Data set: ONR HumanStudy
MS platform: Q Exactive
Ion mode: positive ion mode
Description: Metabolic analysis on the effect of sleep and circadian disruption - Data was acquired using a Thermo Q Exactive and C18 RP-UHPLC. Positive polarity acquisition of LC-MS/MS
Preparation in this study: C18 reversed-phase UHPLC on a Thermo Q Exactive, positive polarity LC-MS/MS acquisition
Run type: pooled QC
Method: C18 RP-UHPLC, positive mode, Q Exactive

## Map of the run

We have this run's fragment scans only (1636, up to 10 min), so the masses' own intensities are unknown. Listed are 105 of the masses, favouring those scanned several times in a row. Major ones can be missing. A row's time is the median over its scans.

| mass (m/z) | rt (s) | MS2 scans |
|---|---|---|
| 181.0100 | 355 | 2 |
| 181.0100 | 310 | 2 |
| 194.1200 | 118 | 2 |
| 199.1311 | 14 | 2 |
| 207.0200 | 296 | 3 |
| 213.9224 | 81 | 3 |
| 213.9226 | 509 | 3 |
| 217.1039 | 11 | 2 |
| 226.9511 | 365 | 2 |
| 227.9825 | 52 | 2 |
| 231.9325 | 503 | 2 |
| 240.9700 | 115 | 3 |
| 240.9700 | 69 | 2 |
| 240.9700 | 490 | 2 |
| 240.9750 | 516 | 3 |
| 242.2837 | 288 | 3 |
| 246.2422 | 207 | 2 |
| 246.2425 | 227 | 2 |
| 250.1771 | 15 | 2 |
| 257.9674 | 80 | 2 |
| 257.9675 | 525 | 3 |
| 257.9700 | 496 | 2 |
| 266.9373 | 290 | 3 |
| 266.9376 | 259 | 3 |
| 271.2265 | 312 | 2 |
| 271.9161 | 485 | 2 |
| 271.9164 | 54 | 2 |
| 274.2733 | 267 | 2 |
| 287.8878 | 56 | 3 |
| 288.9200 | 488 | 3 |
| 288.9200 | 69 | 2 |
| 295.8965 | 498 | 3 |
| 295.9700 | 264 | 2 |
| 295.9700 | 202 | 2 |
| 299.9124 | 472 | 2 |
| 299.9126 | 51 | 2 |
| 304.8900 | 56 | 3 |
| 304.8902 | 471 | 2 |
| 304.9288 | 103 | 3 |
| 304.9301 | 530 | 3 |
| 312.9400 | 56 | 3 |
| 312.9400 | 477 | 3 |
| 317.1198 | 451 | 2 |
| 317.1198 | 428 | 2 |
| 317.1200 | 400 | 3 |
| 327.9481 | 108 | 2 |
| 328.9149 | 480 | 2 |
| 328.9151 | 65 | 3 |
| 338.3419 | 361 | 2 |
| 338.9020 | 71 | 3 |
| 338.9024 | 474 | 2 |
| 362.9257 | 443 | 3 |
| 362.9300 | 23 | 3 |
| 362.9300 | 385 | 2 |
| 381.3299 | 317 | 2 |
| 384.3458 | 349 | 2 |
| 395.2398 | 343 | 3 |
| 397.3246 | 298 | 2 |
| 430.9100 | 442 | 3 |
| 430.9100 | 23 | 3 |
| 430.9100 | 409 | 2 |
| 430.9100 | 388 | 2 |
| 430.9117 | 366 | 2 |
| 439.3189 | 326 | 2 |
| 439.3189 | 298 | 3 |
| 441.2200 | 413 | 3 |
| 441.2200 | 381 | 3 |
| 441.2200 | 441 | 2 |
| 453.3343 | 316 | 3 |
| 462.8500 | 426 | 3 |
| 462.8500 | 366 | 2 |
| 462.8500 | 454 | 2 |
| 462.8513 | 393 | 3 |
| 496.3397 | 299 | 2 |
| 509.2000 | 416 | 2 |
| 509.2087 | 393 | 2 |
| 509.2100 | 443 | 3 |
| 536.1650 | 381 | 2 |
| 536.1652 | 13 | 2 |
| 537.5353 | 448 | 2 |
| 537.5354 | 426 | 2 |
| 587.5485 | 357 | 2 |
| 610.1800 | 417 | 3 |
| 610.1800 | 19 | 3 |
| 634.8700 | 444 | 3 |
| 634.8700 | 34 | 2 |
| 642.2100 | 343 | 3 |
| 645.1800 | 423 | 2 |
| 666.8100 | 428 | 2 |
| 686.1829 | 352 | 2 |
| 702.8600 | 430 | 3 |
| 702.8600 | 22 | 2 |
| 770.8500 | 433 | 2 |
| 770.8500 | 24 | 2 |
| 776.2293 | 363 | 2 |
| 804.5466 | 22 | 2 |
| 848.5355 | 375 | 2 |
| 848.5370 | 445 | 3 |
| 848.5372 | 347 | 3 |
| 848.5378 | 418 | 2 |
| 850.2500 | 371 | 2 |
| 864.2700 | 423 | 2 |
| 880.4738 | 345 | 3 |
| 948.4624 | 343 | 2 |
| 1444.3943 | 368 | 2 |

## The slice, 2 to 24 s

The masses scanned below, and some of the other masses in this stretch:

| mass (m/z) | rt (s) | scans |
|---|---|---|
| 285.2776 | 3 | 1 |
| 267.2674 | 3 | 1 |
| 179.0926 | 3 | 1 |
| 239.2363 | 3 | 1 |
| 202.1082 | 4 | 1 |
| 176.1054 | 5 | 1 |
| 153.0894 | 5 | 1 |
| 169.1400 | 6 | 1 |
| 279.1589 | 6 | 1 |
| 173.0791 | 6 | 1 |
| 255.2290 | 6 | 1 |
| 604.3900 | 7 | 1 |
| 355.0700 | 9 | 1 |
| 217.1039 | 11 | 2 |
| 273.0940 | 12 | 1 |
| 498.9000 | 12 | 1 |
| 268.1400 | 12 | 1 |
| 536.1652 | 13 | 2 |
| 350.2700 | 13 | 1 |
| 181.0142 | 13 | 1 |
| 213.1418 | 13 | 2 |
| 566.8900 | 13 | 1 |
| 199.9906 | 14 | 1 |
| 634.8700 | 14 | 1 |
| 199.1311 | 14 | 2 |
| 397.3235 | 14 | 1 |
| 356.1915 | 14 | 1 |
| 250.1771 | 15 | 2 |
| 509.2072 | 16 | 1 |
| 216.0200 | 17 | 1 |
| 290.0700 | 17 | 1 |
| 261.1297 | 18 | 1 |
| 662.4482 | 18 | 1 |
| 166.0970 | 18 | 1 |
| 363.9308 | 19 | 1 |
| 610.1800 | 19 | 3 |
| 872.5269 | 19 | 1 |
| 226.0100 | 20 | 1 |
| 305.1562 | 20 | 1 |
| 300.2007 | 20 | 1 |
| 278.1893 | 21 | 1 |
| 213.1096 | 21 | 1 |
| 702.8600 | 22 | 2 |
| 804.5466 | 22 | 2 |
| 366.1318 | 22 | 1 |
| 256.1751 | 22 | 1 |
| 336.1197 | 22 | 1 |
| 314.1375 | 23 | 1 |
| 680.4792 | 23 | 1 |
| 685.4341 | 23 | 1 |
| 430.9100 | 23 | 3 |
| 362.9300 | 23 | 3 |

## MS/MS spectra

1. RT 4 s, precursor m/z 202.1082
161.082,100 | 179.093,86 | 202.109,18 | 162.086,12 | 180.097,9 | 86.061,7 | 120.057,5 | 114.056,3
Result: The ion is C10H12N5+. Confidence 0.99.
Fragment ions:
- m/z 120.057 C6H6N3+ (loss of C4H6N2)
- m/z 161.082 C8H9N4+ (loss of C2H3N)
- m/z 202.109 precursor

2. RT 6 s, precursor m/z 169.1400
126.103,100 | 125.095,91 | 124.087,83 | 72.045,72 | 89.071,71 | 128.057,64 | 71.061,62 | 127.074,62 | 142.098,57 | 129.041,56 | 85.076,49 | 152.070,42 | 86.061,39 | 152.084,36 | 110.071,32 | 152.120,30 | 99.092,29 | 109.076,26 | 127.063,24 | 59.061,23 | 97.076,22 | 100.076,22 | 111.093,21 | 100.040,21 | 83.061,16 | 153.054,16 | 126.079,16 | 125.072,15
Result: No formula scored well. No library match.

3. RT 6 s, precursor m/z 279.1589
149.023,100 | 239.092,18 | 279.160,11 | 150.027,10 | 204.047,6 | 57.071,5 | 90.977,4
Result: [M+H]+ of C16H22O4; a weak lead is Dibutyl phthalate, CCCCOC(=O)c1ccccc1C(=O)OCCCC or something close to it. A better scan would help confirm this. Confidence 0.62.
Fragment ions:
- m/z 57.071 C4H9+
- m/z 149.023 C8H5O3+
- m/z 279.160 precursor

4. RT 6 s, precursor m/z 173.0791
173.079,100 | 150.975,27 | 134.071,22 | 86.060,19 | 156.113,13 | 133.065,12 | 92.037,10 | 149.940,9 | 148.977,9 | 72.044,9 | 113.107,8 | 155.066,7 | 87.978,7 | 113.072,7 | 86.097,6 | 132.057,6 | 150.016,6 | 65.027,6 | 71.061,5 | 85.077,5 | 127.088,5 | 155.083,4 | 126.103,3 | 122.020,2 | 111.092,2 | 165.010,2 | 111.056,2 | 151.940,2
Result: No formula scored well. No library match.

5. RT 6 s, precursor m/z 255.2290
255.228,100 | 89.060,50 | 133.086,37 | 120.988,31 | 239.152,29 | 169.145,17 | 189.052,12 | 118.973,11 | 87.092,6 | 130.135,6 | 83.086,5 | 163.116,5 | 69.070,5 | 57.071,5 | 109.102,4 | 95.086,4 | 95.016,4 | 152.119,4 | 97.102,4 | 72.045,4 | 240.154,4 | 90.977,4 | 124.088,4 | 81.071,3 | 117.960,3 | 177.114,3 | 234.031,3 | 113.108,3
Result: No formula scored well. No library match.

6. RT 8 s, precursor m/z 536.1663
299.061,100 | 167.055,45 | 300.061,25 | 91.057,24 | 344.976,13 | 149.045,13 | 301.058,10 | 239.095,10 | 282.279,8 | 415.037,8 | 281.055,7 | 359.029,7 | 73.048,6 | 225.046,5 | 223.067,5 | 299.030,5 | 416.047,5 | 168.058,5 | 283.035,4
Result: Likely siloxane background ion. Confidence 0.95.

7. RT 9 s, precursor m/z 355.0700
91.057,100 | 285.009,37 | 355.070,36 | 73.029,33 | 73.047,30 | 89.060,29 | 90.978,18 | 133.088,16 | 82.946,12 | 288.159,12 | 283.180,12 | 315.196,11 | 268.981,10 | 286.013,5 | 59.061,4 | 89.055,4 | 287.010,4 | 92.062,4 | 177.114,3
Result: No formula scored well. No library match.

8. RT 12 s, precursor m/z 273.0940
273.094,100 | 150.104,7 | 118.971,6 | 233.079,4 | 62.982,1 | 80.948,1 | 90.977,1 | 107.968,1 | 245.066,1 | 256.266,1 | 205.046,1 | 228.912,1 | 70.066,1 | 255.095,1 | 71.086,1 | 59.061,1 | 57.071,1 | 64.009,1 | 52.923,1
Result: No formula scored well. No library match.

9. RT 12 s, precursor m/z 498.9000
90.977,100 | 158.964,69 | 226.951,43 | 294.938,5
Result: Likely salt cluster ion. Confidence 0.96.

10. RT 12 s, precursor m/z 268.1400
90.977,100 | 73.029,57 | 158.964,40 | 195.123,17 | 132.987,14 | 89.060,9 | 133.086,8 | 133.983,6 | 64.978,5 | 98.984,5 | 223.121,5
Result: No formula scored well. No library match.

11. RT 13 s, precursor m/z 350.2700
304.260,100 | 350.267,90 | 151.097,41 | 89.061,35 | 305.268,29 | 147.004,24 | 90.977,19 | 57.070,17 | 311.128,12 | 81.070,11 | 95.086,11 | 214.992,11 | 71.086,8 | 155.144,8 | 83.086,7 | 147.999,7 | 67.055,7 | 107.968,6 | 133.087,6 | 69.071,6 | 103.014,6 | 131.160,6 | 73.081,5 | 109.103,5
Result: No formula scored well. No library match.

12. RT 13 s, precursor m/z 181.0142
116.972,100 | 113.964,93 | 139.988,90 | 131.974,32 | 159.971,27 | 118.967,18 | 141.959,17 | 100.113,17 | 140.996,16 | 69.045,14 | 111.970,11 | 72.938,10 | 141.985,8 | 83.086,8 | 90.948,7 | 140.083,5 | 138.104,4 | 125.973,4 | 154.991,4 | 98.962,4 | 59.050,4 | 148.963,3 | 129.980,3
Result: Likely inorganic or metal-containing ion. Confidence 0.80.

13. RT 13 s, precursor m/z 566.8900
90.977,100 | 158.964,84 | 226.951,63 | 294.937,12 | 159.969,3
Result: Likely salt cluster ion. Confidence 0.80.

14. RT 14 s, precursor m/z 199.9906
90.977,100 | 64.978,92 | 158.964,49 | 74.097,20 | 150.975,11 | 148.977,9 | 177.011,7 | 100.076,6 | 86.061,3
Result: Likely inorganic or metal-containing ion. Confidence 0.80.

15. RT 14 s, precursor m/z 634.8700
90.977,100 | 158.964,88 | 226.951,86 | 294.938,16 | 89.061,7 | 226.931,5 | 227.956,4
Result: Likely inorganic or metal-containing ion. Confidence 0.80.

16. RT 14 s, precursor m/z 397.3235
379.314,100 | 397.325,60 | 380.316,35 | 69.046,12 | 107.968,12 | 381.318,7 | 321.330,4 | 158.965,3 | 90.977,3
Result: Ion formula probably C18H42N6NaO2+. Another ion of the same compound would help confirm this. Confidence 0.52.
Fragment ions:
- m/z 69.046 C3H5N2+
- m/z 379.314 C18H40N6NaO+ (loss of H2O)
- m/z 397.325 precursor

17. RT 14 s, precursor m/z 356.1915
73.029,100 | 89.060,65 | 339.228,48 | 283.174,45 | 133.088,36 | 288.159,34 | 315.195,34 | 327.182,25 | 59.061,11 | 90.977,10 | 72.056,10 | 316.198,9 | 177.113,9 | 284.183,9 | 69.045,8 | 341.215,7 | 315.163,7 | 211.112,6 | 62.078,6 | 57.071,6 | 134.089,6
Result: No formula scored well. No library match.

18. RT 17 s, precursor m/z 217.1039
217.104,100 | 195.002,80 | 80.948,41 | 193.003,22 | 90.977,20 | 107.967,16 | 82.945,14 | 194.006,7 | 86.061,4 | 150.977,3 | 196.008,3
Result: Ion formula probably C8H18NaO5+. May be an in-source fragment. Some main peaks are unassigned, so the spectrum may be mixed.

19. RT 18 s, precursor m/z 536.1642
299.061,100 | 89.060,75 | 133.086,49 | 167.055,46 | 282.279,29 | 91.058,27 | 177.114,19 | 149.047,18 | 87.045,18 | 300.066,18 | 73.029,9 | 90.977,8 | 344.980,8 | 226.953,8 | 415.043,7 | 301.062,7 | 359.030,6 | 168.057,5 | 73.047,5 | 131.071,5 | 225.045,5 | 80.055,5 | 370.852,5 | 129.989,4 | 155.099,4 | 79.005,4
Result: Likely siloxane background ion. Confidence 0.95.

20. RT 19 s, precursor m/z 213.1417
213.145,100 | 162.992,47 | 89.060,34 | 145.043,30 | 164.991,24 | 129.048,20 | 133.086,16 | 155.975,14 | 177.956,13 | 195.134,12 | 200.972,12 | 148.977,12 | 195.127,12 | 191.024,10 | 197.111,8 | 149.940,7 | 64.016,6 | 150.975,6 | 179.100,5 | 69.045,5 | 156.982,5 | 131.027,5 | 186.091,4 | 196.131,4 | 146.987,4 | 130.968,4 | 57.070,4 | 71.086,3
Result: No formula scored well. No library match.

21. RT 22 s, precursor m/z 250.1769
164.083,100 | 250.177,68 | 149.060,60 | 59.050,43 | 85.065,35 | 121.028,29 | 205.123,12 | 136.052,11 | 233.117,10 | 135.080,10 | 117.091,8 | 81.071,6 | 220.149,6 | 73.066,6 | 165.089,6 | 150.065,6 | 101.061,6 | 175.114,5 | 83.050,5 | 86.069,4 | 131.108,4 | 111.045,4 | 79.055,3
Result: Ion formula probably C15H24NO2+. Confidence 0.72.
Fragment ions:
- m/z 59.050 C3H7O+
- m/z 73.066 C4H9O+
- m/z 81.071 C6H9+
- m/z 83.050 C5H7O+
- m/z 85.065 C5H9O+
- m/z 101.061 C5H9O2+
- m/z 117.091 C6H13O2+
- m/z 121.028 C7H5O2+
- m/z 131.108 C7H15O2+
- m/z 135.080 C9H11O+
- m/z 149.060 C9H9O2+
- m/z 165.089 C10H13O2+ (loss of C5H11N)
- m/z 205.123 C13H17O2+ (loss of C2H7N)

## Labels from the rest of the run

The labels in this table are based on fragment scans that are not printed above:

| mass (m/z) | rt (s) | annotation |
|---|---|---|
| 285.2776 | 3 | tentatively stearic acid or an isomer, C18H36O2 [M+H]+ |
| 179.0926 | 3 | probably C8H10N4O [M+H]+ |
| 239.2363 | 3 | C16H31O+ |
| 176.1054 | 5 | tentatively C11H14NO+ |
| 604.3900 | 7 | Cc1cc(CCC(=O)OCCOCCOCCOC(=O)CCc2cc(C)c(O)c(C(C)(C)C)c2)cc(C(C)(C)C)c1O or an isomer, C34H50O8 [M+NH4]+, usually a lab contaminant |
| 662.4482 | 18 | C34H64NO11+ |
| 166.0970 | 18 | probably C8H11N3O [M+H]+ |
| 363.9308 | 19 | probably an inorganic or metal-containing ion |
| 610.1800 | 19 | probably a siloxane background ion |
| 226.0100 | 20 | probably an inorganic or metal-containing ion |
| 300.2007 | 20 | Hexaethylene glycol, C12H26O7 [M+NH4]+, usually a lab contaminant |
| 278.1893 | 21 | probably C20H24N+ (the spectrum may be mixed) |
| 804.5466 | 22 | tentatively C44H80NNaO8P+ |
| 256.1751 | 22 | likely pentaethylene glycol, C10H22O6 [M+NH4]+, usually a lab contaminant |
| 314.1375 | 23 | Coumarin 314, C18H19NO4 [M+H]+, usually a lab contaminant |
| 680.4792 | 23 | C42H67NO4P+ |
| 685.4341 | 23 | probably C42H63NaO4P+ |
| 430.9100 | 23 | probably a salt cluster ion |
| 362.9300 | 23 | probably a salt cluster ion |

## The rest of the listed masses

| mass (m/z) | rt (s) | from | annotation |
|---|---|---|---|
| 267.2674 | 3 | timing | probably [M+H-H2O]+ of the molecule that gives 285.2776 (tentatively stearic acid or an isomer) |
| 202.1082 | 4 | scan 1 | C10H12N5+ |
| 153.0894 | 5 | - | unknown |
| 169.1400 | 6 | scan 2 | unknown |
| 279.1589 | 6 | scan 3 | tentatively Dibutyl phthalate or an isomer, C16H22O4 [M+H]+, usually a lab contaminant |
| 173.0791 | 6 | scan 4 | unknown |
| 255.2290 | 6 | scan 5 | unknown |
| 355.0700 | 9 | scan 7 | unknown |
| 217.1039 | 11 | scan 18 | tentatively C8H18NaO5+ (the spectrum may be mixed) |
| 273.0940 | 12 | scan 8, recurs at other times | unknown (perhaps background, or a peak's tail) |
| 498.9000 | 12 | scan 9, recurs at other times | probably a salt cluster ion (perhaps background, or a peak's tail) |
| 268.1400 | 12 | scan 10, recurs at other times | unknown (perhaps background, or a peak's tail) |
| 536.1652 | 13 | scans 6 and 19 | probably a siloxane background ion |
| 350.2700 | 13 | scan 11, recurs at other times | unknown (perhaps background, or a peak's tail) |
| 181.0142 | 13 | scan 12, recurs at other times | probably an inorganic or metal-containing ion (perhaps background, or a peak's tail) |
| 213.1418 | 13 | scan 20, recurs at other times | unknown (perhaps background, or a peak's tail) |
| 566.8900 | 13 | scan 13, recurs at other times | probably a salt cluster ion (perhaps background, or a peak's tail) |
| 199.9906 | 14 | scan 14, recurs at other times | probably an inorganic or metal-containing ion (perhaps background, or a peak's tail) |
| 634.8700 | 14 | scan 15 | probably an inorganic or metal-containing ion |
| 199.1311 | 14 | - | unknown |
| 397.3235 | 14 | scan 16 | tentatively C18H42N6NaO2+ |
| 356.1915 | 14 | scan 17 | unknown |
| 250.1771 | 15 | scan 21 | tentatively C15H24NO2+ |
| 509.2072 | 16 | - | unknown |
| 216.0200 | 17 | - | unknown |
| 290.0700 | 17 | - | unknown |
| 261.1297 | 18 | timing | probably [M+Na]+ of the molecule that gives 256.1751 (likely pentaethylene glycol), usually a lab contaminant |
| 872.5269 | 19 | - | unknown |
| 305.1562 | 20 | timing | probably [M+Na]+ of the molecule that gives 300.2007 (Hexaethylene glycol), usually a lab contaminant |
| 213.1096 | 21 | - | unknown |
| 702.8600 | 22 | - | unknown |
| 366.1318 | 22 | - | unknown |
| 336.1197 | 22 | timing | probably [M+Na]+ of the molecule that gives 314.1375 (Coumarin 314), usually a lab contaminant |

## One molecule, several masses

- At 3 s, 2 masses probably come from one molecule, tentatively stearic acid or an isomer (C18H36O2): 285.2776 [M+H]+ and 267.2674 [M+H-H2O]+.
- At 20 s, 2 masses probably come from one molecule, Hexaethylene glycol (C12H26O7), usually a lab contaminant: 300.2007 [M+NH4]+ and 305.1562 [M+Na]+.
- At 22 s, 2 masses probably come from one molecule, likely pentaethylene glycol (C10H22O6), usually a lab contaminant: 256.1751 [M+NH4]+ and 261.1297 [M+Na]+.
- At 23 s, 2 masses probably come from one molecule, Coumarin 314 (C18H19NO4), usually a lab contaminant: 314.1375 [M+H]+ and 336.1197 [M+Na]+.